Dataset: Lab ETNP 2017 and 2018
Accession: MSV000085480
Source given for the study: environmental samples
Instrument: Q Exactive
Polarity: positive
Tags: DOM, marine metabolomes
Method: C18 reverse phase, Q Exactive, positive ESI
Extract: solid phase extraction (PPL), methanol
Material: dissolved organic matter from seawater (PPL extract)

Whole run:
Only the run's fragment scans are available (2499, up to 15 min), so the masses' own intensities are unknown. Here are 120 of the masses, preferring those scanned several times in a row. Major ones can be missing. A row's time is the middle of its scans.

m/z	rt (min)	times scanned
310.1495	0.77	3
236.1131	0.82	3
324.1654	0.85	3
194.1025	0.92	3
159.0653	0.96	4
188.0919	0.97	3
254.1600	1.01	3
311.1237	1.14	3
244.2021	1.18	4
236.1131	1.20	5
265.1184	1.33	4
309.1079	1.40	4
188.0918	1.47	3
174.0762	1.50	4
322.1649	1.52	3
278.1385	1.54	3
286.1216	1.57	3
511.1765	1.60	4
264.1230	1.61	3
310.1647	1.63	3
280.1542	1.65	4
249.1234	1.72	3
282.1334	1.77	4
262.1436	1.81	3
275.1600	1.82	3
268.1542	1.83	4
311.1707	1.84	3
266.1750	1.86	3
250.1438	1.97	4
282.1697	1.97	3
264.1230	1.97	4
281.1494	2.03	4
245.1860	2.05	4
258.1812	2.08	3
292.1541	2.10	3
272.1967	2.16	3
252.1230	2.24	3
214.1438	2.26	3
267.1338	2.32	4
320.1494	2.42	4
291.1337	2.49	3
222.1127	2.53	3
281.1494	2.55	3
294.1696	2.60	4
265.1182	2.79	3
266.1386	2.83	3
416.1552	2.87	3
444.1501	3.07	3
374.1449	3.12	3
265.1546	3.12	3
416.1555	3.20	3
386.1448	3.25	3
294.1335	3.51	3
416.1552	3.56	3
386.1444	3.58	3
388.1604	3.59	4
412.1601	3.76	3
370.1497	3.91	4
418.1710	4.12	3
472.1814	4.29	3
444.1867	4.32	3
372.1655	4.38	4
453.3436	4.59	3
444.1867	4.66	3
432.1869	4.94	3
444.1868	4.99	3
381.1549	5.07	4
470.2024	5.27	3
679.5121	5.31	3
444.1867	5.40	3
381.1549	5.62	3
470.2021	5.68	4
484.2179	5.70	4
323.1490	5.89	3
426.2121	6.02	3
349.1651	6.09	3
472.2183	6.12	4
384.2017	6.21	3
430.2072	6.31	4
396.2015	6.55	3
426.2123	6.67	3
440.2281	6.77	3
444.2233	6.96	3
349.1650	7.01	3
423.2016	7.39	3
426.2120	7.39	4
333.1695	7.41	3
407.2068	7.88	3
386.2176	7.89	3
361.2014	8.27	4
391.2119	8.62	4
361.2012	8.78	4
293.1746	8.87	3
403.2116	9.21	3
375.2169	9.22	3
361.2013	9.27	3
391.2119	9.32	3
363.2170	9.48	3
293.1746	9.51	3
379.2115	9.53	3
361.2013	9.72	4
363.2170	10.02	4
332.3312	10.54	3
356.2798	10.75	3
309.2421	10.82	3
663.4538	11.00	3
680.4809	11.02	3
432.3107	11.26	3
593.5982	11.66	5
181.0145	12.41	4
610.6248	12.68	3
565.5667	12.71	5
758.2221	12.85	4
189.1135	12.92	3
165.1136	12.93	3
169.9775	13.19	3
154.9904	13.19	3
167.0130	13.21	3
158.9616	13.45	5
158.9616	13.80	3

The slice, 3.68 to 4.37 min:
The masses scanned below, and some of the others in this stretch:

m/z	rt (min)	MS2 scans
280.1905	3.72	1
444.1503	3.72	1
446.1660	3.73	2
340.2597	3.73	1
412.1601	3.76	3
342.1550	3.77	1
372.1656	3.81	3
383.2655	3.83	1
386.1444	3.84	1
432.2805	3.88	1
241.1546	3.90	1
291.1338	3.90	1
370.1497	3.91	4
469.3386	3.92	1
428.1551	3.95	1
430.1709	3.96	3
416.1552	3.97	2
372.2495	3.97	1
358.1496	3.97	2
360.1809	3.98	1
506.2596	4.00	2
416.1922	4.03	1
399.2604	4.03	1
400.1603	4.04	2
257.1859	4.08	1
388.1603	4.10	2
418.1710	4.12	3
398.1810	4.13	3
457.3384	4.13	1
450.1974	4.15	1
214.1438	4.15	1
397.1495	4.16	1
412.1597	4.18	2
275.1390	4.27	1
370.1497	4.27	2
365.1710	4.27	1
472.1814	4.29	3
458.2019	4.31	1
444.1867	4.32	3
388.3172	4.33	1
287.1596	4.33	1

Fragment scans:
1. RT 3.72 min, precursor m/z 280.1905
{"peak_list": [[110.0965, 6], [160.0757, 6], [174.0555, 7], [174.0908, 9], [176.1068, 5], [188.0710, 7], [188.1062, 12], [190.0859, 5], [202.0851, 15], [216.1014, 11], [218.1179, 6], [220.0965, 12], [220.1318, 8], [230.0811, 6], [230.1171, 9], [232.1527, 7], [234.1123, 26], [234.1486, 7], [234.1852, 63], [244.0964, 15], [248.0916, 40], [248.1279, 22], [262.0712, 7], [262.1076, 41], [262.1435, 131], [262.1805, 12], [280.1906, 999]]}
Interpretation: Ion formula probably C16H26NO3+.

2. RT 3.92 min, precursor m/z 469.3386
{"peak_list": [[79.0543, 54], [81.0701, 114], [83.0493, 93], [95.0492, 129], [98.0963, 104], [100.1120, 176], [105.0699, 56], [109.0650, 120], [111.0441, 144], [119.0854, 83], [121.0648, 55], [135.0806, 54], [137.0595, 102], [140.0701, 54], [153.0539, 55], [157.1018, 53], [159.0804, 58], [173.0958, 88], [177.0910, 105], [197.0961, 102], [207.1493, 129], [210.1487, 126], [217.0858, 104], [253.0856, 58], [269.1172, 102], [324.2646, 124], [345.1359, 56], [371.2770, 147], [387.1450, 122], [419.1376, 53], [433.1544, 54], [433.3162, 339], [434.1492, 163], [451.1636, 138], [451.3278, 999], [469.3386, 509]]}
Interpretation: Ion formula probably C24H45N4O5+. Confidence 0.81.
Assigned peaks:
  79.0543: C6H7+
  81.0701: C6H9+
  83.0493: C5H7O+
  95.0492: C6H7O+
  98.0963: C6H12N+
  100.1120: C6H14N+
  105.0699: C8H9+
  109.0650: C7H9O+
  111.0441: C6H7O2+
  119.0854: C9H11+
  121.0648: C8H9O+
  135.0806: C9H11O+
  137.0595: C8H9O2+
  140.0701: C7H10NO2+
  153.0539: C8H9O3+
  157.1018: C12H13+
  159.0804: C11H11O+
  173.0958: C12H13O+
  177.0910: C11H13O2+
  197.0961: C14H13O+
  207.1493: C12H19N2O+
  210.1487: C12H20NO2+
  217.0858: C13H13O3+
  253.0856: C16H13O3+
  324.2646: C18H34N3O2+
  433.3162: C24H41N4O3+
  451.3278: C24H43N4O4+
  469.3386: C24H45N4O5+ precursor

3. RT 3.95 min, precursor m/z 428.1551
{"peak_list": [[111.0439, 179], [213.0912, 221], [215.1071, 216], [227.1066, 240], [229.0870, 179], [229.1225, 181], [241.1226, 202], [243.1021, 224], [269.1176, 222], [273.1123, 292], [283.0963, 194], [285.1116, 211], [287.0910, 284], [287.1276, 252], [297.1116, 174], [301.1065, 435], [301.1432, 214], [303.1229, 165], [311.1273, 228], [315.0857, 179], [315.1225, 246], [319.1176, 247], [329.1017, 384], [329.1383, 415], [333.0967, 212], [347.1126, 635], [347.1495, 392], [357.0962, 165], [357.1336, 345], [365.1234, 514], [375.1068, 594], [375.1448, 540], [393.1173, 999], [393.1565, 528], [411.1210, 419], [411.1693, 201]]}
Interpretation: Ion C19H26NO10+, likely [M+NH4]+ of C19H22O10; structure open. Confidence 0.88.
Assigned peaks:
  111.0439: C6H7O2+
  213.0912: C14H13O2+
  215.1071: C14H15O2+
  227.1066: C15H15O2+
  229.1225: C15H17O2+
  241.1226: C16H17O2+
  243.1021: C15H15O3+
  269.1176: C17H17O3+
  273.1123: C16H17O4+
  283.0963: C17H15O4+
  285.1116: C17H17O4+
  287.0910: C16H15O5+
  287.1276: C17H19O4+
  297.1116: C18H17O4+
  301.1065: C17H17O5+
  301.1432: C18H21O4+
  303.1229: C17H19O5+
  315.0857: C17H15O6+
  315.1225: C18H19O5+
  319.1176: C17H19O6+
  329.1017: C18H17O6+
  333.0967: C17H17O7+
  347.1126: C18H19O7+
  357.0962: C19H17O7+
  365.1234: C18H21O8+
  375.1068: C19H19O8+
  393.1173: C19H21O9+

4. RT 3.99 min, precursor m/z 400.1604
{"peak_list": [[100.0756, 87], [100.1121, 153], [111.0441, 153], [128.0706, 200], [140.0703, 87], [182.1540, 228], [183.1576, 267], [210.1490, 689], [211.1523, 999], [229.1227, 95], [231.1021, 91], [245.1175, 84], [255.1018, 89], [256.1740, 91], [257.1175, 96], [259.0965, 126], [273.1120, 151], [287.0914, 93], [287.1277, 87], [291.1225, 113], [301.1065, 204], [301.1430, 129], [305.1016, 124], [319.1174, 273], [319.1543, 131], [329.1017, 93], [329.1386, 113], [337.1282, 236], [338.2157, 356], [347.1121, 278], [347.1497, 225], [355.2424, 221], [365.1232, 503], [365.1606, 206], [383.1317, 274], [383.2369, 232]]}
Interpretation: Ion formula C18H26NO9+; adduct and structure open. Confidence 1.00.
Assigned peaks:
  111.0441: C6H7O2+
  182.1540: C11H20NO+
  210.1490: C12H20NO2+
  229.1227: C15H17O2+
  231.1021: C14H15O3+
  245.1175: C15H17O3+
  255.1018: C16H15O3+
  257.1175: C16H17O3+
  259.0965: C15H15O4+
  273.1120: C16H17O4+
  287.0914: C16H15O5+
  287.1277: C17H19O4+
  291.1225: C16H19O5+
  301.1065: C17H17O5+
  305.1016: C16H17O6+
  319.1174: C17H19O6+
  329.1017: C18H17O6+
  337.1282: C17H21O7+
  347.1121: C18H19O7+
  365.1232: C18H21O8+

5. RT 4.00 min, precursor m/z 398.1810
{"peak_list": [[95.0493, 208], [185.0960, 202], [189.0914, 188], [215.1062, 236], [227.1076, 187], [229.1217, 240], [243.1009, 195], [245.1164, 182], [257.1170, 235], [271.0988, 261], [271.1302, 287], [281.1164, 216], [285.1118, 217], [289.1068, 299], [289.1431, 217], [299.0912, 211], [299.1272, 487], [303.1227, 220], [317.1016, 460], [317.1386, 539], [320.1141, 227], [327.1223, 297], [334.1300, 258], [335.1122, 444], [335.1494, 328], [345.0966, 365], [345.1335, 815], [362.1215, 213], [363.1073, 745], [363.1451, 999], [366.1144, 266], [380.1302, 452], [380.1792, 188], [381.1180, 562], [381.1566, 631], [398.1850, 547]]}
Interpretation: By mass alone: 95.0493 C6H7O+.

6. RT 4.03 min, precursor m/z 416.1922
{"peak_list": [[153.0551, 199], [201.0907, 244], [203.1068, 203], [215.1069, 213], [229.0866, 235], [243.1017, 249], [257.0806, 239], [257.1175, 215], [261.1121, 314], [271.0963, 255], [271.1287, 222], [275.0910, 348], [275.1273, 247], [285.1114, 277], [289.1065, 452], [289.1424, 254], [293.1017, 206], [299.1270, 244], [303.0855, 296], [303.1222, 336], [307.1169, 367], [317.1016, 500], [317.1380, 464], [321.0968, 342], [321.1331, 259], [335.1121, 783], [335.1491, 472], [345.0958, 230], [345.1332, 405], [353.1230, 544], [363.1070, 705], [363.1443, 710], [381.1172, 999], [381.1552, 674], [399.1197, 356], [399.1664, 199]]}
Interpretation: Neutral losses: NH3 to 399.1664, H2O + NH3 to 381.1552. By mass alone: 153.0551 C8H9O3+.

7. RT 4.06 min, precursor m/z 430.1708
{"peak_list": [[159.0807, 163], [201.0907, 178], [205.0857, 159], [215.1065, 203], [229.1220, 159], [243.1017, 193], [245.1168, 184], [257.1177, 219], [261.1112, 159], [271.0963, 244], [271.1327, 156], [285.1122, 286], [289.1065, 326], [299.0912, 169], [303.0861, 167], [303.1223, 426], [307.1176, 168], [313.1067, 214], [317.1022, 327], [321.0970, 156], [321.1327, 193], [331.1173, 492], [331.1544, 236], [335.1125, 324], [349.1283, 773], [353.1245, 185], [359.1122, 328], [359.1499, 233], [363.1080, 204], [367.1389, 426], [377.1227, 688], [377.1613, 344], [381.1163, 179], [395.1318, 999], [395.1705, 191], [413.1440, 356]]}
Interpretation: Ion C19H28NO10+, likely [M+NH4]+ of C19H24O10; structure open. Confidence 0.96.
Assigned peaks:
  159.0807: C11H11O+
  201.0907: C13H13O2+
  205.0857: C12H13O3+
  215.1065: C14H15O2+
  229.1220: C15H17O2+
  245.1168: C15H17O3+
  257.1177: C16H17O3+
  261.1112: C15H17O4+
  271.0963: C16H15O4+
  271.1327: C17H19O3+
  285.1122: C17H17O4+
  289.1065: C16H17O5+
  299.0912: C17H15O5+
  303.0861: C16H15O6+
  303.1223: C17H19O5+
  307.1176: C16H19O6+
  313.1067: C18H17O5+
  317.1022: C17H17O6+
  321.0970: C16H17O7+
  321.1327: C17H21O6+
  331.1173: C18H19O6+
  335.1125: C17H19O7+
  349.1283: C18H21O7+
  353.1245: C17H21O8+
  359.1122: C19H19O7+
  363.1080: C18H19O8+
  367.1389: C18H23O8+
  377.1227: C19H21O8+
  413.1440: C19H25O10+

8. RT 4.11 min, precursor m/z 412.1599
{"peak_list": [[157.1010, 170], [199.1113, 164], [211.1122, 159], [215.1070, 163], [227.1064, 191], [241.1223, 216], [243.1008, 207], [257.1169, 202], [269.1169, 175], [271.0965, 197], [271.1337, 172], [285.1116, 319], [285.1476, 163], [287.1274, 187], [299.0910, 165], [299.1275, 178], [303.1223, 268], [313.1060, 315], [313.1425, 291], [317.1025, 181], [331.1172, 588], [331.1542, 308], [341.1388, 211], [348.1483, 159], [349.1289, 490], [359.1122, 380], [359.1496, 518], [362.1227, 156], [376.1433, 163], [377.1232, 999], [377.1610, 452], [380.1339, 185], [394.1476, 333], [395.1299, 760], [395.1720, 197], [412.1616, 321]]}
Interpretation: Ion C19H26NO9+, likely [M+NH4]+ of C19H22O9; structure open. Confidence 0.89.
Assigned peaks:
  157.1010: C12H13+
  199.1113: C14H15O+
  211.1122: C15H15O+
  215.1070: C14H15O2+
  227.1064: C15H15O2+
  241.1223: C16H17O2+
  243.1008: C15H15O3+
  257.1169: C16H17O3+
  269.1169: C17H17O3+
  271.0965: C16H15O4+
  271.1337: C17H19O3+
  285.1116: C17H17O4+
  285.1476: C18H21O3+
  287.1274: C17H19O4+
  299.0910: C17H15O5+
  299.1275: C18H19O4+
  303.1223: C17H19O5+
  313.1060: C18H17O5+
  317.1025: C17H17O6+
  331.1172: C18H19O6+
  349.1289: C18H21O7+
  359.1122: C19H19O7+
  362.1227: C18H20NO7+
  377.1232: C19H21O8+
  380.1339: C18H22NO8+
  412.1616: C19H26NO9+ precursor

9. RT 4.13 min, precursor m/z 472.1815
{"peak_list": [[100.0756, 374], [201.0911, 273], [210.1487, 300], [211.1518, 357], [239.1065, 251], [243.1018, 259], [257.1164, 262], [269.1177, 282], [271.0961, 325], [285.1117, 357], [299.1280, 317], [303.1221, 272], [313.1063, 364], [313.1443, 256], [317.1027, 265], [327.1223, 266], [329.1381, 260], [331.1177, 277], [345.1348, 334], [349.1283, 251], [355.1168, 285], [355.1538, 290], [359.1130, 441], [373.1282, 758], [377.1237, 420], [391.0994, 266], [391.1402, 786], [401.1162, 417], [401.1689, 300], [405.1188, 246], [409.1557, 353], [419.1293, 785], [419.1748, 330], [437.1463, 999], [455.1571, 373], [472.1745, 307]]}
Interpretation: Ion formula C21H30NO11+; adduct and structure open. Confidence 1.00.
Assigned peaks:
  201.0911: C13H13O2+
  210.1487: C12H20NO2+
  239.1065: C16H15O2+
  243.1018: C15H15O3+
  257.1164: C16H17O3+
  299.1280: C18H19O4+
  303.1221: C17H19O5+
  313.1063: C18H17O5+
  313.1443: C19H21O4+
  327.1223: C19H19O5+
  329.1381: C19H21O5+
  331.1177: C18H19O6+
  345.1348: C19H21O6+
  349.1283: C18H21O7+
  355.1168: C20H19O6+
  359.1130: C19H19O7+
  373.1282: C20H21O7+
  377.1237: C19H21O8+
  391.1402: C20H23O8+
  401.1689: C18H27NO9+•
  405.1188: C20H21O9+

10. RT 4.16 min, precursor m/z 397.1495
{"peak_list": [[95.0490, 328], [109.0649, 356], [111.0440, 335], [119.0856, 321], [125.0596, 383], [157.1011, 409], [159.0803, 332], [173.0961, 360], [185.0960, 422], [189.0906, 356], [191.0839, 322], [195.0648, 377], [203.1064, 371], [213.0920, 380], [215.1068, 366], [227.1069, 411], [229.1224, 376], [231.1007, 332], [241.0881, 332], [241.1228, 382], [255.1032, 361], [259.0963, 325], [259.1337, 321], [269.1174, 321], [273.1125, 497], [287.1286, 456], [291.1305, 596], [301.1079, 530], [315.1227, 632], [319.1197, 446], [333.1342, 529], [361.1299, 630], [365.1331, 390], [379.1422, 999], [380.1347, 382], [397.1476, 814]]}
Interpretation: Ion C19H25O9+, likely [M+H]+ of C19H24O9; structure open. Confidence 0.96.
Assigned peaks:
  95.0490: C6H7O+
  109.0649: C7H9O+
  111.0440: C6H7O2+
  119.0856: C9H11+
  125.0596: C7H9O2+
  157.1011: C12H13+
  159.0803: C11H11O+
  173.0961: C12H13O+
  185.0960: C13H13O+
  189.0906: C12H13O2+
  195.0648: C10H11O4+
  203.1064: C13H15O2+
  215.1068: C14H15O2+
  227.1069: C15H15O2+
  229.1224: C15H17O2+
  231.1007: C14H15O3+
  241.1228: C16H17O2+
  259.0963: C15H15O4+
  259.1337: C16H19O3+
  269.1174: C17H17O3+
  273.1125: C16H17O4+
  287.1286: C17H19O4+
  301.1079: C17H17O5+
  315.1227: C18H19O5+
  333.1342: C18H21O6+
  397.1476: C19H25O9+ precursor

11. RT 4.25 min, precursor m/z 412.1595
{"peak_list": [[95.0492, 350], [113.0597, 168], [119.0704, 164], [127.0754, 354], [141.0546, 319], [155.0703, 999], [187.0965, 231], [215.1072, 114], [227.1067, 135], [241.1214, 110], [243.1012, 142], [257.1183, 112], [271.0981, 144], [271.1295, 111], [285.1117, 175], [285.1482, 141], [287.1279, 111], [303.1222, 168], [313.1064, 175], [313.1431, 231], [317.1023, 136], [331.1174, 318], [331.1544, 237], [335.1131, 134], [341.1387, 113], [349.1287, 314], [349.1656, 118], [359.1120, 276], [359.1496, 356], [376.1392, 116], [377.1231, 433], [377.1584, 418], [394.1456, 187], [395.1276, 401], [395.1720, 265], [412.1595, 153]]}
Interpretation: Ion C19H26NO9+, likely [M+NH4]+ of C19H22O9; structure open. Confidence 0.86.
Assigned peaks:
  95.0492: C6H7O+
  113.0597: C6H9O2+
  119.0704: C5H11O3+
  127.0754: C7H11O2+
  141.0546: C7H9O3+
  155.0703: C8H11O3+
  187.0965: C9H15O4+
  215.1072: C14H15O2+
  227.1067: C15H15O2+
  241.1214: C16H17O2+
  243.1012: C15H15O3+
  257.1183: C16H17O3+
  285.1117: C17H17O4+
  285.1482: C18H21O3+
  287.1279: C17H19O4+
  303.1222: C17H19O5+
  313.1064: C18H17O5+
  317.1023: C17H17O6+
  331.1174: C18H19O6+
  335.1131: C17H19O7+
  349.1287: C18H21O7+
  359.1120: C19H19O7+
  376.1392: C19H22NO7+
  377.1231: C19H21O8+
  412.1595: C19H26NO9+ precursor

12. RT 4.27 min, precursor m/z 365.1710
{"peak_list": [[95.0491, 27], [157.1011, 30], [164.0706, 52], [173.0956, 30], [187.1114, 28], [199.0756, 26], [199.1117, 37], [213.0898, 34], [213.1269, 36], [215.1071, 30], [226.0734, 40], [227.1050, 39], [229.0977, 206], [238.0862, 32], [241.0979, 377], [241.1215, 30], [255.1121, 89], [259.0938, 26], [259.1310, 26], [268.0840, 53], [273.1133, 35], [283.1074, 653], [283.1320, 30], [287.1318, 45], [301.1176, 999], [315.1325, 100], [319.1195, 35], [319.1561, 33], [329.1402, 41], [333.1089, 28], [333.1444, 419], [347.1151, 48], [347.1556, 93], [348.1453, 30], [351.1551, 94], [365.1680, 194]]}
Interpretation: Ion C18H25N2O6+, likely [M+H]+ of C18H24N2O6; structure open. Confidence 0.87.
Assigned peaks:
  164.0706: C9H10NO2+
  229.0977: C13H13N2O2+
  255.1121: C15H15N2O2+
  283.1074: C16H15N2O3+
  301.1176: C16H17N2O4+
  333.1444: C17H21N2O5+
  351.1551: C17H23N2O6+
  365.1680: C18H25N2O6+ precursor

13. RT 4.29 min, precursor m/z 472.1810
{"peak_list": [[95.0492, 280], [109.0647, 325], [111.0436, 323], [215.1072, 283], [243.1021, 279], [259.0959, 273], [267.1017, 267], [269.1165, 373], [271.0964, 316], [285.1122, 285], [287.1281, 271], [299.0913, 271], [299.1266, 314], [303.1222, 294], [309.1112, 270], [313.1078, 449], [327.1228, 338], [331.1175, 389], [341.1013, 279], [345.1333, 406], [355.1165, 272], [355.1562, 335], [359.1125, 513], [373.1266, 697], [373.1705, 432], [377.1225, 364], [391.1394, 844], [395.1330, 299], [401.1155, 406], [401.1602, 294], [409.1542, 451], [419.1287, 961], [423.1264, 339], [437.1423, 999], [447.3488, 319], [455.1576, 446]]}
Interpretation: Ion formula C21H30NO11+; adduct and structure open. Confidence 1.00.
Assigned peaks:
  95.0492: C6H7O+
  109.0647: C7H9O+
  111.0436: C6H7O2+
  215.1072: C14H15O2+
  243.1021: C15H15O3+
  259.0959: C15H15O4+
  287.1281: C17H19O4+
  299.1266: C18H19O4+
  303.1222: C17H19O5+
  309.1112: C19H17O4+
  313.1078: C18H17O5+
  327.1228: C19H19O5+
  331.1175: C18H19O6+
  341.1013: C19H17O6+
  345.1333: C19H21O6+
  355.1165: C20H19O6+
  359.1125: C19H19O7+
  373.1266: C20H21O7+
  377.1225: C19H21O8+
  391.1394: C20H23O8+
  395.1330: C19H23O9+

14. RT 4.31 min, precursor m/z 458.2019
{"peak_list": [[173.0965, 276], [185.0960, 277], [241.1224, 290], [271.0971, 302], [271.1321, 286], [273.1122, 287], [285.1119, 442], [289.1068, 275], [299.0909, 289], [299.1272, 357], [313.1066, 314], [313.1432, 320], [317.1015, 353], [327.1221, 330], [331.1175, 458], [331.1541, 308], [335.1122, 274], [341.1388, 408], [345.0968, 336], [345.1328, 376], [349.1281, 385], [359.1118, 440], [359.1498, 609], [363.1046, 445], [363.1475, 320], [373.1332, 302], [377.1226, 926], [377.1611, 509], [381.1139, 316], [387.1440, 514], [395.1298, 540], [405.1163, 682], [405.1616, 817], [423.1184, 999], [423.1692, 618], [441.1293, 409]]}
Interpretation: Ion formula C21H32NO10+; adduct and structure open. Confidence 0.99.
Assigned peaks:
  173.0965: C12H13O+
  185.0960: C13H13O+
  241.1224: C16H17O2+
  299.1272: C18H19O4+
  313.1066: C18H17O5+
  313.1432: C19H21O4+
  327.1221: C19H19O5+
  331.1175: C18H19O6+
  331.1541: C19H23O5+
  341.1388: C20H21O5+
  345.0968: C18H17O7+
  345.1328: C19H21O6+
  349.1281: C18H21O7+
  359.1118: C19H19O7+
  359.1498: C20H23O6+
  377.1226: C19H21O8+
  377.1611: C20H25O7+
  387.1440: C21H23O7+
  405.1616: C17H27NO10+•

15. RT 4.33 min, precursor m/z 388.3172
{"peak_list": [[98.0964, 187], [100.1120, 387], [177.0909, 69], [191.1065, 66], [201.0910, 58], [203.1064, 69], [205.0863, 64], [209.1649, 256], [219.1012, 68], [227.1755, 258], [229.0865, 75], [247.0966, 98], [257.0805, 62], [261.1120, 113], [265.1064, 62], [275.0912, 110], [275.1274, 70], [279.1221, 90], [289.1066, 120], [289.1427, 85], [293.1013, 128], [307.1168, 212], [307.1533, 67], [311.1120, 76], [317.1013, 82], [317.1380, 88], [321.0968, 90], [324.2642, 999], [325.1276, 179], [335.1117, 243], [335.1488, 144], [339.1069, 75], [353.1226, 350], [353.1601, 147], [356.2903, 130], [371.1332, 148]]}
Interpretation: Neutral losses: CH4O to 356.2903. By mass alone: 100.1120 C6H14N+, 98.0964 C6H12N+.

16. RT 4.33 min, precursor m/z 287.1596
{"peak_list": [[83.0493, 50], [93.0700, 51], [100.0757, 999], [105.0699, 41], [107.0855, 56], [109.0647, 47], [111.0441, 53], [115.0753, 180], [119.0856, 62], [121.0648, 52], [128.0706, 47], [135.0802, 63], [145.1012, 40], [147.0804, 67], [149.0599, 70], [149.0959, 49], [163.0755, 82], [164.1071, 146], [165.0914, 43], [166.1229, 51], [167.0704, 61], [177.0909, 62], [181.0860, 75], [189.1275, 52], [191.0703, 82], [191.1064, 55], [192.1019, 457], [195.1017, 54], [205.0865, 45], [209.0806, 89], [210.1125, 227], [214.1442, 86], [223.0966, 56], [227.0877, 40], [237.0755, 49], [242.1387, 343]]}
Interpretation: Ion formula probably C13H23N2O5+. Confidence 0.80.
Assigned peaks:
  83.0493: C5H7O+
  93.0700: C7H9+
  100.0757: C5H10NO+
  105.0699: C8H9+
  107.0855: C8H11+
  109.0647: C7H9O+
  111.0441: C6H7O2+
  115.0753: C6H11O2+
  119.0856: C9H11+
  121.0648: C8H9O+
  128.0706: C6H10NO2+
  135.0802: C9H11O+
  147.0804: C10H11O+
  149.0599: C9H9O2+
  149.0959: C10H13O+
  163.0755: C10H11O2+
  164.1071: C10H14NO+
  165.0914: C10H13O2+
  166.1229: C10H16NO+
  167.0704: C9H11O3+
  177.0909: C11H13O2+
  181.0860: C10H13O3+
  191.0703: C11H11O3+
  191.1064: C12H15O2+
  192.1019: C11H14NO2+
  195.1017: C11H15O3+
  205.0865: C12H13O3+
  209.0806: C11H13O4+
  210.1125: C11H16NO3+
  214.1442: C11H20NO3+
  223.0966: C12H15O4+
  242.1387: C12H20NO4+

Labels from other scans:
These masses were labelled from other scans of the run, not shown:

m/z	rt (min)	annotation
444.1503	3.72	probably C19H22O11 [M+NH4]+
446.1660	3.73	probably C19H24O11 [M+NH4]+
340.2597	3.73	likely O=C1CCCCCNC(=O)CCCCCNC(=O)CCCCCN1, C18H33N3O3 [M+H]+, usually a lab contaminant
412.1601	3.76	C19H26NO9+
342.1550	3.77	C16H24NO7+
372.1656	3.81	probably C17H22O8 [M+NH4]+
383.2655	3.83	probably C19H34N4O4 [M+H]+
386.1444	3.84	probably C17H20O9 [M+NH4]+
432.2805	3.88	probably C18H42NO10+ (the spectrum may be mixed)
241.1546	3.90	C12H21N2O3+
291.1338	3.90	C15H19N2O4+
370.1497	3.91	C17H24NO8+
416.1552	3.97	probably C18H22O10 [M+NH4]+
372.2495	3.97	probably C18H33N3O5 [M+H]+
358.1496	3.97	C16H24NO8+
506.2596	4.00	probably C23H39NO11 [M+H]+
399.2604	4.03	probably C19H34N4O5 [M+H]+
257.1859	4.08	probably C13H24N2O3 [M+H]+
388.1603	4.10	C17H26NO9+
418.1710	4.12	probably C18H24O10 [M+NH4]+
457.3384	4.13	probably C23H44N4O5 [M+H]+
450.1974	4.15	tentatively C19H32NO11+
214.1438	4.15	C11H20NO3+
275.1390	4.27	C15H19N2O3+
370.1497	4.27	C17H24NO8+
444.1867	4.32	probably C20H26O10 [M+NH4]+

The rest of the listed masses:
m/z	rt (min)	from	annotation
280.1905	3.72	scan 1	tentatively C16H26NO3+
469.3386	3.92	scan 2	tentatively C24H45N4O5+
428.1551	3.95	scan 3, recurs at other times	probably C19H22O10 [M+NH4]+ (perhaps background, or a peak's tail)
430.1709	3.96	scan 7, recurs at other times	probably C19H24O10 [M+NH4]+ (perhaps background, or a peak's tail)
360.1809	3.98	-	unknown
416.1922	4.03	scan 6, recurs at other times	unknown (perhaps background, or a peak's tail)
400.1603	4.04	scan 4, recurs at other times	C18H26NO9+ (perhaps background, or a peak's tail)
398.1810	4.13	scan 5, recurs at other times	unknown (perhaps background, or a peak's tail)
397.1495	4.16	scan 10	probably C19H24O9 [M+H]+
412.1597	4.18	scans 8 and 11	probably C19H22O9 [M+NH4]+
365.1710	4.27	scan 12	probably C18H24N2O6 [M+H]+
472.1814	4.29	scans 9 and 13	C21H30NO11+
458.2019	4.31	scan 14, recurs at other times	C21H32NO10+ (perhaps background, or a peak's tail)
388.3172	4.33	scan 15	unknown
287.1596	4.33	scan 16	tentatively C13H23N2O5+